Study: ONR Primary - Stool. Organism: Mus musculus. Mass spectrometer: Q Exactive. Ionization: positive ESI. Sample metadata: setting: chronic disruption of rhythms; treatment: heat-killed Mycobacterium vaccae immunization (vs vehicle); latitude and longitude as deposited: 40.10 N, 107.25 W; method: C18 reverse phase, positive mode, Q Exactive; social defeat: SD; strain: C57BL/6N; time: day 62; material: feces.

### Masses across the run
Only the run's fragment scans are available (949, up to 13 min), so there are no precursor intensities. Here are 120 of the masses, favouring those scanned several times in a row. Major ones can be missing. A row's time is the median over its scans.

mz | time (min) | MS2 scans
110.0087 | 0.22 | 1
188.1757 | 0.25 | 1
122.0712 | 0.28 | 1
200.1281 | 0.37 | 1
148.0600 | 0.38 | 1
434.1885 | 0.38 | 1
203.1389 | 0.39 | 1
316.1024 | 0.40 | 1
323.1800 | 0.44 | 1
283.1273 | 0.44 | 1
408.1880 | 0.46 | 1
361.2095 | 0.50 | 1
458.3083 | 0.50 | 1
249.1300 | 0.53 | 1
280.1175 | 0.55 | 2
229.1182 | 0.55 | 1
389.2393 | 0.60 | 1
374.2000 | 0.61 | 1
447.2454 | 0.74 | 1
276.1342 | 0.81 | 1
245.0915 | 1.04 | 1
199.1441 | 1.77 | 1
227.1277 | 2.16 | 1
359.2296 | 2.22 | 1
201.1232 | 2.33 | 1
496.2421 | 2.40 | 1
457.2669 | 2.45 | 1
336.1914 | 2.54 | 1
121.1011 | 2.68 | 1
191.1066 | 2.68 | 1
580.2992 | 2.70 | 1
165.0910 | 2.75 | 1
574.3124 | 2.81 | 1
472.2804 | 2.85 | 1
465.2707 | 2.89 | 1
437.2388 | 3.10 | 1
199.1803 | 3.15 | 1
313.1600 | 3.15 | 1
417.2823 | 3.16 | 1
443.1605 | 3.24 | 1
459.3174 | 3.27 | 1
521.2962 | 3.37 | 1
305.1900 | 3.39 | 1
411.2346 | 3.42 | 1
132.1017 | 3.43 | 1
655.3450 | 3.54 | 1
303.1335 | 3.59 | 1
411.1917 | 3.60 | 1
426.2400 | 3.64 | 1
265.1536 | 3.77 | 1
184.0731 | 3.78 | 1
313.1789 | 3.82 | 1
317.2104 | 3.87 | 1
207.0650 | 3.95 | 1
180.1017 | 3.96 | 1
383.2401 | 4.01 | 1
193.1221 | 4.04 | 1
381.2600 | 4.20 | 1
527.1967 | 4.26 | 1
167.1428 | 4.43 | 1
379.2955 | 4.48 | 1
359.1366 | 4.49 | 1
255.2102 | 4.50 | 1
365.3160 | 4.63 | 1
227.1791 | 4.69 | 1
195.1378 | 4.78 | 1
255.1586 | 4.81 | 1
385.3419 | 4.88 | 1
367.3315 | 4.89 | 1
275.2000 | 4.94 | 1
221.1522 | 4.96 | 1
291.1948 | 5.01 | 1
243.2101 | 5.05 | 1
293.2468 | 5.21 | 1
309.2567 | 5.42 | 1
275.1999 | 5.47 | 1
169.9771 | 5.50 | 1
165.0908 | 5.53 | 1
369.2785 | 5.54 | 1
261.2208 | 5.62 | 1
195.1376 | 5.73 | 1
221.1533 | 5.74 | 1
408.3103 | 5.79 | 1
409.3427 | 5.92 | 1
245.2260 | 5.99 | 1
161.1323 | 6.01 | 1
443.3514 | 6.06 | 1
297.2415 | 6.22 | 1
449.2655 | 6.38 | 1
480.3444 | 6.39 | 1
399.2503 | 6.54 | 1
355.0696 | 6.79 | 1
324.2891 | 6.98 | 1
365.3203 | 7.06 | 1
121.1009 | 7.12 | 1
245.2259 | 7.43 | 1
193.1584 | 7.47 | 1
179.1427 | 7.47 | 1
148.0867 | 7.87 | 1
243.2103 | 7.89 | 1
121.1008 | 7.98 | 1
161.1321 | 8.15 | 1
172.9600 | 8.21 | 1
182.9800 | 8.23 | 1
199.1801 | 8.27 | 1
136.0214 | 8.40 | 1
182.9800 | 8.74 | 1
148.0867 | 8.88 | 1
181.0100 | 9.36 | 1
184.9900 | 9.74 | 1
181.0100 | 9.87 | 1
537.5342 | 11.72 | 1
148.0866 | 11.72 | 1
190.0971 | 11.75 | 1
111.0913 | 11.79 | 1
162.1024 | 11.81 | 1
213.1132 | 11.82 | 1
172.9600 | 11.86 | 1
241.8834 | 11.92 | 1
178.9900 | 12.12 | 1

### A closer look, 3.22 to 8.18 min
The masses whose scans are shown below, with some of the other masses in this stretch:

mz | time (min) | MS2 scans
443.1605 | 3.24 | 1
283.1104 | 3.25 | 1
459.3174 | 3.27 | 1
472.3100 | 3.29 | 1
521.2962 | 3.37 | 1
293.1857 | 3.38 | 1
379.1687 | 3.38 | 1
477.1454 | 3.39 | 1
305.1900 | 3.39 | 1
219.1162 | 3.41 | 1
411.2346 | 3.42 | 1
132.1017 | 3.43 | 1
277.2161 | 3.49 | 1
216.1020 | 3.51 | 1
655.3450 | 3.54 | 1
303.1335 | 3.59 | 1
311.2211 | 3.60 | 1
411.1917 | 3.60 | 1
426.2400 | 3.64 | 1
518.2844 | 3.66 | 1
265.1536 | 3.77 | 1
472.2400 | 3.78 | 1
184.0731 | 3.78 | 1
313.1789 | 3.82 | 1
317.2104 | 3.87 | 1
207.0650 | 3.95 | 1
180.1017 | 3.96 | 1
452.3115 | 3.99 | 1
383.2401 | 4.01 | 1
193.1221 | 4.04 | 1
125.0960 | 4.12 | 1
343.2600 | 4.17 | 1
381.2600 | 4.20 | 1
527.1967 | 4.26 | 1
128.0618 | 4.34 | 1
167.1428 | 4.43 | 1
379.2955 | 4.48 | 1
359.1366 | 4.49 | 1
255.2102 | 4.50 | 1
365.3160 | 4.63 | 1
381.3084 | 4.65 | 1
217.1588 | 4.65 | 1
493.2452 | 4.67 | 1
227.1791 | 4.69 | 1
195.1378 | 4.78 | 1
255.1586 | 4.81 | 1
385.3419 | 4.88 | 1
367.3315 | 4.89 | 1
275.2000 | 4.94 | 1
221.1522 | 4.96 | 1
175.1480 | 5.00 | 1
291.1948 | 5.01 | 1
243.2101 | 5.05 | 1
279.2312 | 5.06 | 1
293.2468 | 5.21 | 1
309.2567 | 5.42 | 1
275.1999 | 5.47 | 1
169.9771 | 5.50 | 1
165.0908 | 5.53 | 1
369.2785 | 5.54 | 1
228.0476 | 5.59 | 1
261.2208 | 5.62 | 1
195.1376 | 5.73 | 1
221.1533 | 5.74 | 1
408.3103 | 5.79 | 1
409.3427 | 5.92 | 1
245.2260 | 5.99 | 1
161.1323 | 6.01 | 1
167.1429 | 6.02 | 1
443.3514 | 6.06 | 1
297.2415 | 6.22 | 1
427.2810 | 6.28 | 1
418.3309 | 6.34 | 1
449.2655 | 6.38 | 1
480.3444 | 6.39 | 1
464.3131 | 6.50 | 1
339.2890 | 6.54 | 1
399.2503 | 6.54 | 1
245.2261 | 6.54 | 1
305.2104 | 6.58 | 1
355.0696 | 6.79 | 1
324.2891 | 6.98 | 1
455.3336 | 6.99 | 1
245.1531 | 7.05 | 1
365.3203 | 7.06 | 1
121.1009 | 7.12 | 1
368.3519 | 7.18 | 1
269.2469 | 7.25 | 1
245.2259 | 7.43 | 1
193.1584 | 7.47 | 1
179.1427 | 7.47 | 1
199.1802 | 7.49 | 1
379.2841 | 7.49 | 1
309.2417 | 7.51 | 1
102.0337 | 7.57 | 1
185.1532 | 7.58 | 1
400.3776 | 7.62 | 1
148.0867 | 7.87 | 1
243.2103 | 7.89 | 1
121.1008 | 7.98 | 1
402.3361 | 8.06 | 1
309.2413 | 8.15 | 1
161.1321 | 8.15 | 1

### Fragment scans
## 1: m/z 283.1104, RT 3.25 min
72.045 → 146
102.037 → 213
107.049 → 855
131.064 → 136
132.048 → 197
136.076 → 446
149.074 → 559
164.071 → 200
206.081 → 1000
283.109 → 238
Likely formula C13H18N2O3S ([M+H]+, ion C13H19N2O3S+). (p = 0.99).
Annotated peaks:
72.045 = C3H6NO+
102.037 = C4H8NS+
107.049 = C7H7O+
131.064 = C5H11N2S+
132.048 = C5H10NOS+
136.076 = C8H10NO+
149.074 = C5H13N2OS+
164.071 = C9H10NO2+
206.081 = C11H12NO3+ (C2H7NS lost)
283.109 = precursor
Chance of each structure for C13H18N2O3S [M+H]+:
O=C(CCN=C(O)Cc1ccc(O)cc1)NCCS (in silico), p=0.12
not listed, p=0.88

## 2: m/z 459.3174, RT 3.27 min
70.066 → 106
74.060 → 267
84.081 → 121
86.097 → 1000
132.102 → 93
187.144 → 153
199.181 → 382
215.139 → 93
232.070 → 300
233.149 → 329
Likely formula C22H42N4O6 ([M+H]+, ion C22H43N4O6+). (p = 0.96). Class: Polypeptides.
Annotated peaks:
70.066 = C4H8N+
74.060 = C3H8NO+
84.081 = C5H10N+
86.097 = C5H12N+
132.102 = C6H14NO2+
187.144 = C9H19N2O2+
199.181 = C11H23N2O+
215.139 = C10H19N2O3+
232.070 = C8H12N2O6+•
233.149 = C10H21N2O4+

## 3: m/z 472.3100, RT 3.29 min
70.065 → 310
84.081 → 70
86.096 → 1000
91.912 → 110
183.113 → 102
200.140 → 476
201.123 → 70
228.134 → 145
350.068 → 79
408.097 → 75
Likely formula C22H41N5O6 ([M+H]+, ion C22H42N5O6+). (p = 0.95).
Annotated peaks:
70.065 = C4H8N+
84.081 = C5H10N+
86.096 = C5H12N+
183.113 = C9H15N2O2+
200.140 = C9H18N3O2+
201.123 = C9H17N2O3+
228.134 = C10H18N3O3+

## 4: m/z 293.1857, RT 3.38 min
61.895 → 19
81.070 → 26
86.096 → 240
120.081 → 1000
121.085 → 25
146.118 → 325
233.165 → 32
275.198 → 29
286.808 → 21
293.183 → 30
Likely formula C16H24N2O3 ([M+H]+, ion C16H25N2O3+). (p = 0.99). Class: Carboxylic acids and derivatives.
Annotated peaks:
86.096 = C5H12N+
120.081 = C8H10N+
146.118 = C7H16NO2+
293.183 = precursor
Chance of each structure for C16H24N2O3 [M+H]+:
COC(=O)C(CC(C)C)NC(=O)C(N)Cc1ccccc1, p=0.46
COC(=O)C(Cc1ccccc1)NC(=O)C(N)CC(C)C, p=0.07
CCC(C)C(NC(=O)C(N)Cc1ccccc1)C(=O)OC (in silico), p=0.03
not listed, p=0.44

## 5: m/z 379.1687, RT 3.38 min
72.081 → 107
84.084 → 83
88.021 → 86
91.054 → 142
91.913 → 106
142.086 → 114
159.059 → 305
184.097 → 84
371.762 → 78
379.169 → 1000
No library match. Tentative formulas, best first: C19H27N2O4S+ 0.14. Small ions: 142.086 C7H12NO2+, 91.054 C7H7+, 72.081 C4H10N+. Often a marker: 91.054 (benzyl or tropylium); isomers are possible.

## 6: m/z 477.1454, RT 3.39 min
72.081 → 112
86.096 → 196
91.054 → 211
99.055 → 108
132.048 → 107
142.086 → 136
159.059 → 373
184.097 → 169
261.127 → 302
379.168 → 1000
Likely formula C19H29N2O8PS ([M+H]+, ion C19H30N2O8PS+). (p = 0.95). Class: Carboxylic acids and derivatives.
Annotated peaks:
72.081 = C4H10N+
86.096 = C5H12N+
91.054 = C7H7+
99.055 = C4H7N2O+
132.048 = C5H10NOS+
142.086 = C7H12NO2+
159.059 = C6H11N2OS+
184.097 = C9H14NO3+
379.168 = C19H27N2O4S+ (H3PO4 lost)
Chance of each structure for C19H29N2O8PS [M+H]+:
CC(C)(COP(=O)(O)O)C(O)C(=O)NCCC(=O)NCCSC(=O)Cc1ccccc1 (in silico), p=0.22
not listed, p=0.78

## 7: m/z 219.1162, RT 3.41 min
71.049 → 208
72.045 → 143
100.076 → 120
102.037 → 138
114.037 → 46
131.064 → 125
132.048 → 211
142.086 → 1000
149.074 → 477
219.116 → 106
Likely formula C9H18N2O2S ([M+H]+, ion C9H19N2O2S+). (p = 0.97).
Annotated peaks:
71.049 = C4H7O+
72.045 = C3H6NO+
100.076 = C5H10NO+
102.037 = C4H8NS+
114.037 = C5H8NS+
131.064 = C5H11N2S+ (C4H8O2 lost)
132.048 = C5H10NOS+ (C4H9NO lost)
142.086 = C7H12NO2+ (C2H7NS lost)
149.074 = C5H13N2OS+ (C4H6O lost)
219.116 = precursor
Chance of each structure for C9H18N2O2S [M+H]+:
CC(C)C(=O)NCCC(=O)NCCS (in silico), p=0.16
N-[3-oxo-3-(2-sulfanylethylamino)propyl]butanamide, CCCC(=O)NCCC(=O)NCCS, p=0.08
not listed, p=0.76

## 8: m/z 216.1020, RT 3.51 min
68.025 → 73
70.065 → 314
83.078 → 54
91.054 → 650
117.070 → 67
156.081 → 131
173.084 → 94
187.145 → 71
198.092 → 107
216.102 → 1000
Composition C13H14NO2+; not identified further. (p = 0.95).
Annotated peaks:
70.065 = C4H8N+
91.054 = C7H7+
117.070 = C9H9+ (C4H5NO2 lost)
156.081 = C11H10N+ (C2H4O2 lost)
173.084 = C11H11NO+•
198.092 = C13H12NO+ (H2O lost)
216.102 = precursor
Chance of each structure for C13H15NO3 [M+H-H2O]+:
1-(2-phenylacetyl)pyrrolidine-2-carboxylic acid, O=C(O)C1CCCN1C(=O)Cc1ccccc1, p=0.18
2-(dimethylaminomethylidene)-3-oxo-4-phenylbutanoic acid, CN(C)C=C(C(=O)O)C(=O)Cc1ccccc1, p=0.04
not listed, p=0.78

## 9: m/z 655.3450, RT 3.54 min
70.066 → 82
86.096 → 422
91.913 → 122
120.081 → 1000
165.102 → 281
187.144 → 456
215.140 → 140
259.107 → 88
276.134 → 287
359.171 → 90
Likely formula C33H46N6O8 ([M+H]+, ion C33H47N6O8+). (p = 0.90). Class: Carboxylic acids and derivatives.
Annotated peaks:
70.066 = C4H8N+
86.096 = C5H12N+
120.081 = C8H10N+
165.102 = C9H13N2O+
187.144 = C9H19N2O2+
215.140 = C10H19N2O3+
276.134 = C14H18N3O3+

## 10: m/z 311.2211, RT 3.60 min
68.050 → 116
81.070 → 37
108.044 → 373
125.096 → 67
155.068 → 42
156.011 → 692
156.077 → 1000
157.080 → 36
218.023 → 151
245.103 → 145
Composition C18H31O4+; not identified further. A better scan would help confirm this.

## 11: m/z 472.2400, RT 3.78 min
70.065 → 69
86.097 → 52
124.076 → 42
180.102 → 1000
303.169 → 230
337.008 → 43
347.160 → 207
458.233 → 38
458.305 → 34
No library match. No formula scored well. Small ions: 86.097 C5H12N+, 70.065 C4H8N+.

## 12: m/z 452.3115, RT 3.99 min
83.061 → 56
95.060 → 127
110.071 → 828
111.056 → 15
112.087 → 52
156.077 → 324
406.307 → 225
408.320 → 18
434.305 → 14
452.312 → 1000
Likely formula C24H41N3O5 ([M+H]+, ion C24H42N3O5+). (p = 0.91). Class: Carboxylic acids and derivatives.
Annotated peaks:
83.061 = C4H7N2+
95.060 = C5H7N2+
110.071 = C5H8N3+
112.087 = C5H10N3+
156.077 = C6H10N3O2+
406.307 = C23H40N3O3+ (CH2O2 lost)
452.312 = precursor
Chance of each structure for C24H41N3O5 [M+H]+:
O=C(O)CCCCCCCCCCCCCCCCC(=O)NC(Cc1cnc[nH]1)C(=O)O (in silico), p=0.09
O=C(CCCCCCCC1OC1CCCCCCCCO)NC(Cc1cnc[nH]1)C(=O)O (in silico), p=0.05
not listed, p=0.86

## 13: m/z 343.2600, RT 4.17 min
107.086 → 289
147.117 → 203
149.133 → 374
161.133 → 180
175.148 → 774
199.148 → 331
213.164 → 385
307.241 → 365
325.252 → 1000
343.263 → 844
Best ion formula, uncertain: C23H35O2+. (p = 0.80).
Annotated peaks:
107.086 = C8H11+
147.117 = C11H15+
149.133 = C11H17+
161.133 = C12H17+
175.148 = C13H19+
199.148 = C15H19+
213.164 = C16H21+
307.241 = C23H31+ (2 H2O lost)
325.252 = C23H33O+ (H2O lost)
343.263 = precursor

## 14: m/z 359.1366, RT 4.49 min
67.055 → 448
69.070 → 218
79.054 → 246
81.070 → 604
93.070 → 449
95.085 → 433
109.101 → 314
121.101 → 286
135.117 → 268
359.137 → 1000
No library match. No formula scored well. Small ions: 135.117 C10H15+, 121.101 C9H13+, 109.101 C8H13+, 95.085 C7H11+, 93.070 C7H9+, 81.070 C6H9+, 79.054 C6H7+, 69.070 C5H9+, 67.055 C5H7+.

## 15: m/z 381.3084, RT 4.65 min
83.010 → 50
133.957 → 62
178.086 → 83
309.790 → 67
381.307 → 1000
Composition C20H42N2NaO3+; not identified further. Another ion of the same compound would help confirm this.

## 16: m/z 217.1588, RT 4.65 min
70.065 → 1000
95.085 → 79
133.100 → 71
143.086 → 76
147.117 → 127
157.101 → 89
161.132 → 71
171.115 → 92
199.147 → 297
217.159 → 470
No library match. No formula scored well. Mass differences fit H2O to 199.147. Small ions: 161.132 C12H17+, 157.101 C12H13+, 147.117 C11H15+, 143.086 C11H11+, 95.085 C7H11+.

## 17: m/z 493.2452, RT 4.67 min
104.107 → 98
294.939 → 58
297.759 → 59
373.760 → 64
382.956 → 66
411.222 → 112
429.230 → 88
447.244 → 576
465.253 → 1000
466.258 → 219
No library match. No formula scored well. Mass differences fit CO to 465.253. Small ions: 104.107 C5H14NO+.

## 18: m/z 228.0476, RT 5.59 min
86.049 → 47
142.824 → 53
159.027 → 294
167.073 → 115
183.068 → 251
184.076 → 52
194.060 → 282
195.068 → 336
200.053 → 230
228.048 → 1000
Composition C13H10NOS+; not identified further. (p = 1.00).
Annotated peaks:
159.027 = C10H7S+ (C3H3NO lost)
167.073 = C12H9N+•
183.068 = C12H9NO+•
184.076 = C12H10NO+ (CS lost)
194.060 = C13H8NO+ (H2S lost)
195.068 = C13H9NO+•
200.053 = C12H10NS+ (CO lost)
228.048 = precursor

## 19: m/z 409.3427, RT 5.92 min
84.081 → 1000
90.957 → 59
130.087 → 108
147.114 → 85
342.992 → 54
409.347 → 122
Likely formula C24H44N2O3 ([M+H]+, ion C24H45N2O3+). (p = 0.98). Class: Carboxylic acids and derivatives.
Annotated peaks:
84.081 = C5H10N+
130.087 = C6H12NO2+
409.347 = precursor

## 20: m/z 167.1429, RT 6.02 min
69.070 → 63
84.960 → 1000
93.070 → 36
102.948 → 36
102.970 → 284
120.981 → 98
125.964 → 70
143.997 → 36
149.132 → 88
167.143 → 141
Composition C11H19O+; not identified further. Much of the strong signal is not assigned to this ion.

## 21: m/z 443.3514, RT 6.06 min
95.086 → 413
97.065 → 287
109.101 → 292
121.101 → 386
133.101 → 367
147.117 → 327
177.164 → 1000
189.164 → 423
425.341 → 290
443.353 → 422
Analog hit: Soyaspongenol C | CC1(C)C=CC2(C)CCC3(C)C(=CCC4C5(C)CCC(O)C(C)(CO)C5CCC43C)C2C1 | [M+H]+ | delta +1.9793 | +O -CH2. 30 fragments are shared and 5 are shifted. That gives C29H46O3 ([M+H]+). The scaffold is a hypothesis.
Annotated peaks:
95.086 = C7H11+
97.065 = C6H9O+
109.101 = C8H13+
121.101 = C9H13+
133.101 = C10H13+
147.117 = C11H15+
177.164 = C13H21+
189.164 = C14H21+
425.341 = C29H45O2+ (H2O lost)
443.353 = precursor

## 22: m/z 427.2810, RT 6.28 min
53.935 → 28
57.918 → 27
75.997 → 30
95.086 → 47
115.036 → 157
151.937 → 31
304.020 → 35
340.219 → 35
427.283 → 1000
Composition C25H40NaO4+; not identified further. Another ion of the same compound would help confirm this. (p = 0.95).
Annotated peaks:
95.086 = C7H11+
115.036 = C3H8NaO3+
427.283 = precursor

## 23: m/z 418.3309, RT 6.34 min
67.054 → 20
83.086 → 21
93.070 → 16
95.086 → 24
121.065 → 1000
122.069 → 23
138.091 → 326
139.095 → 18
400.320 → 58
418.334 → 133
Likely formula C26H43NO3 ([M+H]+, ion C26H44NO3+). (p = 0.82).
Annotated peaks:
121.065 = C8H9O+
138.091 = C8H12NO+
400.320 = C26H42NO2+ (H2O lost)
418.334 = precursor

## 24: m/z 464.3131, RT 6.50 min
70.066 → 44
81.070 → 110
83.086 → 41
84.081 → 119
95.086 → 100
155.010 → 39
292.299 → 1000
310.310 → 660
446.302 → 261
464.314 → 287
Likely formula C23H46NO6P ([M+H]+, ion C23H47NO6P+). (p = 0.97).
Annotated peaks:
70.066 = C4H8N+
81.070 = C6H9+
83.086 = C6H11+
84.081 = C5H10N+
95.086 = C7H11+
292.299 = C20H38N+
310.310 = C20H40NO+
446.302 = C23H45NO5P+ (H2O lost)
464.314 = precursor
Chance of each structure for C23H46NO6P [M+H]+:
CCCCCC=CCC=CCCCCCCCCNCCOP(=O)(O)OCC(O)CO (in silico), p=0.13
not listed, p=0.87

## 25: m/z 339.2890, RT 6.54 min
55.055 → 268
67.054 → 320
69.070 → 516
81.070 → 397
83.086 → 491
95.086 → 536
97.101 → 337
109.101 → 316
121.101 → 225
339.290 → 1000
Composition C21H39O3+; not identified further. (p = 1.00). Class: Glycerolipids.
Annotated peaks:
55.055 = C4H7+
67.054 = C5H7+
69.070 = C5H9+
81.070 = C6H9+
83.086 = C6H11+
95.086 = C7H11+
97.101 = C7H13+
109.101 = C8H13+
121.101 = C9H13+
339.290 = precursor

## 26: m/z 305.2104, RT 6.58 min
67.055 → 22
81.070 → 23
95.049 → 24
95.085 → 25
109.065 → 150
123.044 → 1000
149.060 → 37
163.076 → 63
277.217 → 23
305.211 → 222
Best ion formula, uncertain: C19H29O3+. (p = 0.79).
Annotated peaks:
109.065 = C7H9O+
123.044 = C7H7O2+
163.076 = C10H11O2+
305.211 = precursor

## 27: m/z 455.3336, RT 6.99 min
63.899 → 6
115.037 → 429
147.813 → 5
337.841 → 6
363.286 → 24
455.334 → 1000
Composition C24H48NaO6+; not identified further. (p = 0.98).
Annotated peaks:
115.037 = C3H8NaO3+
363.286 = C21H40NaO3+ (C3H8O3 lost)
455.334 = precursor

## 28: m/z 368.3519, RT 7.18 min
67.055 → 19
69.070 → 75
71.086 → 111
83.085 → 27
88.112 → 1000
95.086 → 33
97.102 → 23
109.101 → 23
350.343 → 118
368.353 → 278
Likely formula C23H45NO2 ([M+H]+, ion C23H46NO2+). (p = 0.92).
Annotated peaks:
69.070 = C5H9+
71.086 = C5H11+
88.112 = C5H14N+
350.343 = C23H44NO+ (H2O lost)
368.353 = precursor

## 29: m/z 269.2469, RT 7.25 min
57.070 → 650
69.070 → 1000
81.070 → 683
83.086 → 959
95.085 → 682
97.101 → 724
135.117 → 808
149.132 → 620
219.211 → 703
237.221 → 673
Composition C17H33O2+; not identified further. (p = 1.00). Class: Fatty Acyls.
Annotated peaks:
57.070 = C4H9+
69.070 = C5H9+
81.070 = C6H9+
83.086 = C6H11+
95.085 = C7H11+
97.101 = C7H13+
135.117 = C10H15+
219.211 = C16H27+
237.221 = C16H29O+ (CH4O lost)
Chance of each structure for C17H34O3 [M+H-H2O]+:
methyl 7-hydroxyhexadecanoate, CCCCCCCCCC(O)CCCCCC(=O)OC, p=0.07
methyl 10-hydroxyhexadecanoate, CCCCCCC(O)CCCCCCCCC(=O)OC, p=0.07
methyl 8-hydroxyhexadecanoate, CCCCCCCCC(O)CCCCCCC(=O)OC, p=0.06
methyl 6-hydroxyhexadecanoate, CCCCCCCCCCC(O)CCCCC(=O)OC, p=0.05
methyl 9-hydroxyhexadecanoate, CCCCCCCC(O)CCCCCCCC(=O)OC, p=0.03
not listed, p=0.72

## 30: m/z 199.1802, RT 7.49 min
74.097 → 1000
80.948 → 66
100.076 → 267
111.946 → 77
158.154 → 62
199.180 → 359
Likely formula C11H22N2O ([M+H]+, ion C11H23N2O+). (p = 0.83).
Annotated peaks:
74.097 = C4H12N+
100.076 = C5H10NO+ (C6H13N lost)
158.154 = C9H20NO+ (C2H3N lost)
199.180 = precursor
Chance of each structure for C11H22N2O [M+H]+:
3-cyclohexyl-1,1-diethylurea, CCN(CC)C(=O)NC1CCCCC1, p=0.36
not listed, p=0.64

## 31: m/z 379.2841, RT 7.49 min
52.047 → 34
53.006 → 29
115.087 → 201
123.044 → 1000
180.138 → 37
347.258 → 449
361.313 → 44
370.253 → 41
Likely formula C23H38O4 ([M+H]+, ion C23H39O4+). (p = 0.95).
Annotated peaks:
123.044 = C7H7O2+
347.258 = C22H35O3+ (CH4O lost)

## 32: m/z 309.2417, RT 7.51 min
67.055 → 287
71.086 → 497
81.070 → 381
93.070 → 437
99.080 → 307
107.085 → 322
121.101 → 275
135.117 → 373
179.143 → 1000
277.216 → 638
Composition C19H33O3+; not identified further. (p = 1.00). Class: Fatty Acyls.
Annotated peaks:
67.055 = C5H7+
71.086 = C5H11+
81.070 = C6H9+
93.070 = C7H9+
99.080 = C6H11O+
107.085 = C8H11+
121.101 = C9H13+
135.117 = C10H15+
179.143 = C12H19O+
277.216 = C18H29O2+ (CH4O lost)

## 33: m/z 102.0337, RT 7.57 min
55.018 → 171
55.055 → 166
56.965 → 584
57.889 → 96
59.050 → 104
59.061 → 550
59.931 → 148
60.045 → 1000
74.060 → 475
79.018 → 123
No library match. No formula scored well. Small ions: 55.018 C3H3O+.

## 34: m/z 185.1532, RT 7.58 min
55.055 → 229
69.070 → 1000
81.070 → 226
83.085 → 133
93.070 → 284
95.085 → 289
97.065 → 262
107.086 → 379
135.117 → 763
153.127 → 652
Composition C11H21O2+; not identified further. (p = 1.00).
Annotated peaks:
55.055 = C4H7+
69.070 = C5H9+
81.070 = C6H9+
83.085 = C6H11+
93.070 = C7H9+
95.085 = C7H11+ (C4H10O2 lost)
97.065 = C6H9O+ (C5H12O lost)
107.086 = C8H11+
135.117 = C10H15+
153.127 = C10H17O+ (CH4O lost)

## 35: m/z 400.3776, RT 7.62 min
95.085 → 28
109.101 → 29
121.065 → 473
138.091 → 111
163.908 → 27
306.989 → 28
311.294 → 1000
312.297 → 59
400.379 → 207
Best ion formula, uncertain: C24H50NO3+. (p = 0.88).
Annotated peaks:
121.065 = C8H9O+
138.091 = C8H12NO+
311.294 = C20H39O2+ (C4H11NO lost)
400.379 = precursor

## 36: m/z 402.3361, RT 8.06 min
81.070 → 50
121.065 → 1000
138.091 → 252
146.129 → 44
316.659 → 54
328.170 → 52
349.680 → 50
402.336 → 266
Likely formula C26H43NO2 ([M+H]+, ion C26H44NO2+). (p = 0.93). Class: Phenols.
Annotated peaks:
81.070 = C6H9+
121.065 = C8H9O+
138.091 = C8H12NO+
402.336 = precursor

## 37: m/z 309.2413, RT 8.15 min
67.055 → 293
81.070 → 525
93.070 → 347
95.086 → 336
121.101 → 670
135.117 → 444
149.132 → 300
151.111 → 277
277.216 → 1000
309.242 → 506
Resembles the [M+H-H2O]+ spectrum of FA 18:1;O methyl ester (m/z 295.2632); the precursor differs by +O -H2. (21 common, 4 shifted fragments) Ion formula C19H33O3+. The link is tentative.
Annotated peaks:
67.055 = C5H7+
81.070 = C6H9+
93.070 = C7H9+
95.086 = C7H11+
121.101 = C9H13+
135.117 = C10H15+
149.132 = C11H17+
151.111 = C10H15O+
277.216 = C18H29O2+ (CH4O lost)
309.242 = precursor

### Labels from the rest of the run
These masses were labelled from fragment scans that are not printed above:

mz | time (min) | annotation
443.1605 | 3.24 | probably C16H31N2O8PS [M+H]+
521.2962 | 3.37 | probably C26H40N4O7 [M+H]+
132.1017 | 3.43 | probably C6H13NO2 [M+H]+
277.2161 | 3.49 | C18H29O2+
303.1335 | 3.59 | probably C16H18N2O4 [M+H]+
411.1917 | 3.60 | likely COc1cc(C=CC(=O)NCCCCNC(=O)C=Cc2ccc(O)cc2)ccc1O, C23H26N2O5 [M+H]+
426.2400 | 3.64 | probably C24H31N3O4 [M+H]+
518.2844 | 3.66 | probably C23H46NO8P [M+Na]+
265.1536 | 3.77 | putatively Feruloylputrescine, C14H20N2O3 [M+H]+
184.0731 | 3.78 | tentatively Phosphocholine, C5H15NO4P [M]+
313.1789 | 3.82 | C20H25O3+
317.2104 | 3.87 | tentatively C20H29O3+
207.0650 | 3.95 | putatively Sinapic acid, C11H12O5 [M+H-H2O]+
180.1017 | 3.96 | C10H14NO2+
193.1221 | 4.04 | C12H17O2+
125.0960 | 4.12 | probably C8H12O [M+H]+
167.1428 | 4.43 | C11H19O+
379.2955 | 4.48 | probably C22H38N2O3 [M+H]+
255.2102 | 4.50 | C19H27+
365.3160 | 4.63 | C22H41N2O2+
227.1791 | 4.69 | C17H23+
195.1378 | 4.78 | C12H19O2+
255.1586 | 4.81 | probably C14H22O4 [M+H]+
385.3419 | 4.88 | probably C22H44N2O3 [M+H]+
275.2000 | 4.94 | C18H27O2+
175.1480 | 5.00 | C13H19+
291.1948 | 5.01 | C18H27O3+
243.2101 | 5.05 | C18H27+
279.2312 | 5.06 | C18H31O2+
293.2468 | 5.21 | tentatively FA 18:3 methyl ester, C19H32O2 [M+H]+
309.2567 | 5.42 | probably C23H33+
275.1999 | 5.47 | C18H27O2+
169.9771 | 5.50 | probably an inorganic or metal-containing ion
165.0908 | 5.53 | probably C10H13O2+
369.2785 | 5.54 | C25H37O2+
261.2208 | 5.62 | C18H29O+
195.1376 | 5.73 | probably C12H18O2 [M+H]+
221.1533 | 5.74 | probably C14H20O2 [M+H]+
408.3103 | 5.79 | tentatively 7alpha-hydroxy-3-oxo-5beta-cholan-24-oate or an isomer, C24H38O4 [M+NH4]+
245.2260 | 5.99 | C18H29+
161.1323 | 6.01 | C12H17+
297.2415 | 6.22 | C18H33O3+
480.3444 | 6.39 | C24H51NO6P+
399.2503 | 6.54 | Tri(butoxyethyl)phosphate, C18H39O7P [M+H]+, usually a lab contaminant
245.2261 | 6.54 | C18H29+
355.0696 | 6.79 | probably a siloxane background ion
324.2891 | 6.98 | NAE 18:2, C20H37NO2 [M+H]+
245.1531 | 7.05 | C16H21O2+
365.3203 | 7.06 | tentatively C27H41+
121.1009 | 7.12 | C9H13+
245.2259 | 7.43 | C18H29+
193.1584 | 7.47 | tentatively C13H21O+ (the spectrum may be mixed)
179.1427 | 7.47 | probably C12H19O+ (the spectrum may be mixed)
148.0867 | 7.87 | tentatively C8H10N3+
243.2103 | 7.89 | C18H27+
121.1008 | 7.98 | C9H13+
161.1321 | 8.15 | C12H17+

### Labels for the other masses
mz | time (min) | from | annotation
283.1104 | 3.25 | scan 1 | probably C13H18N2O3S [M+H]+
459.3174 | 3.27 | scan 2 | probably C22H42N4O6 [M+H]+
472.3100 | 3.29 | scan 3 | probably C22H41N5O6 [M+H]+
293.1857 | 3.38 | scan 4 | probably C16H24N2O3 [M+H]+
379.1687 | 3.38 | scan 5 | no label
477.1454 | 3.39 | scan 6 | probably C19H29N2O8PS [M+H]+
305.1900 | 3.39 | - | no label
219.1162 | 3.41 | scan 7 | probably C9H18N2O2S [M+H]+
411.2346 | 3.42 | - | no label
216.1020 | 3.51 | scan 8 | C13H14NO2+
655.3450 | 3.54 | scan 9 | probably C33H46N6O8 [M+H]+
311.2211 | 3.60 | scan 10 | probably C18H31O4+
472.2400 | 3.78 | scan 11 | no label
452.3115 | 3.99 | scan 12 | probably C24H41N3O5 [M+H]+
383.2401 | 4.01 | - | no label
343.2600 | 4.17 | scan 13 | tentatively C23H35O2+
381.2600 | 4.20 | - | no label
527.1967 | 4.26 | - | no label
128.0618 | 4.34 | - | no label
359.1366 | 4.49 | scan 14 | no label
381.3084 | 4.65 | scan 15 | probably C20H42N2NaO3+
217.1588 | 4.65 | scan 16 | no label
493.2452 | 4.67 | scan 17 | no label
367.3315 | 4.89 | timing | probably [M+H-H2O]+ of the molecule that gives 385.3419 (C22H44N2O3)
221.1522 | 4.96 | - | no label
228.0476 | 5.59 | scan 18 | C13H10NOS+
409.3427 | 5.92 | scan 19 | probably C24H44N2O3 [M+H]+
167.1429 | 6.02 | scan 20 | probably C11H19O+ (the spectrum may be mixed)
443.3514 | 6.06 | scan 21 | probably C29H46O3 [M+H]+
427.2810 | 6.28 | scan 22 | probably C25H40NaO4+
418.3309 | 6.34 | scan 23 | probably C26H43NO3 [M+H]+
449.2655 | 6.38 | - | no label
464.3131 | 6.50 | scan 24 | probably C23H46NO6P [M+H]+
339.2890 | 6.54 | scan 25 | C21H39O3+
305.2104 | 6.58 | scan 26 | tentatively C19H29O3+
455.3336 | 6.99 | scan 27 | C24H48NaO6+
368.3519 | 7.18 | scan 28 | probably C23H45NO2 [M+H]+
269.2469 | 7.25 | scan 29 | C17H33O2+
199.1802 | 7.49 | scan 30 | probably C11H22N2O [M+H]+
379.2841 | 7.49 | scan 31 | probably C23H38O4 [M+H]+
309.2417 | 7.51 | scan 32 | C19H33O3+
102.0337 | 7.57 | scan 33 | no label
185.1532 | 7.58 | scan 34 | C11H21O2+
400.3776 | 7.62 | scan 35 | tentatively C24H50NO3+
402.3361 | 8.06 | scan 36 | probably C26H43NO2 [M+H]+
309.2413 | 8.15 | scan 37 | C19H33O3+

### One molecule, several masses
- At 4.88 min, 2 masses probably come from one molecule, C22H44N2O3: 385.3419 [M+H]+ and 367.3315 [M+H-H2O]+.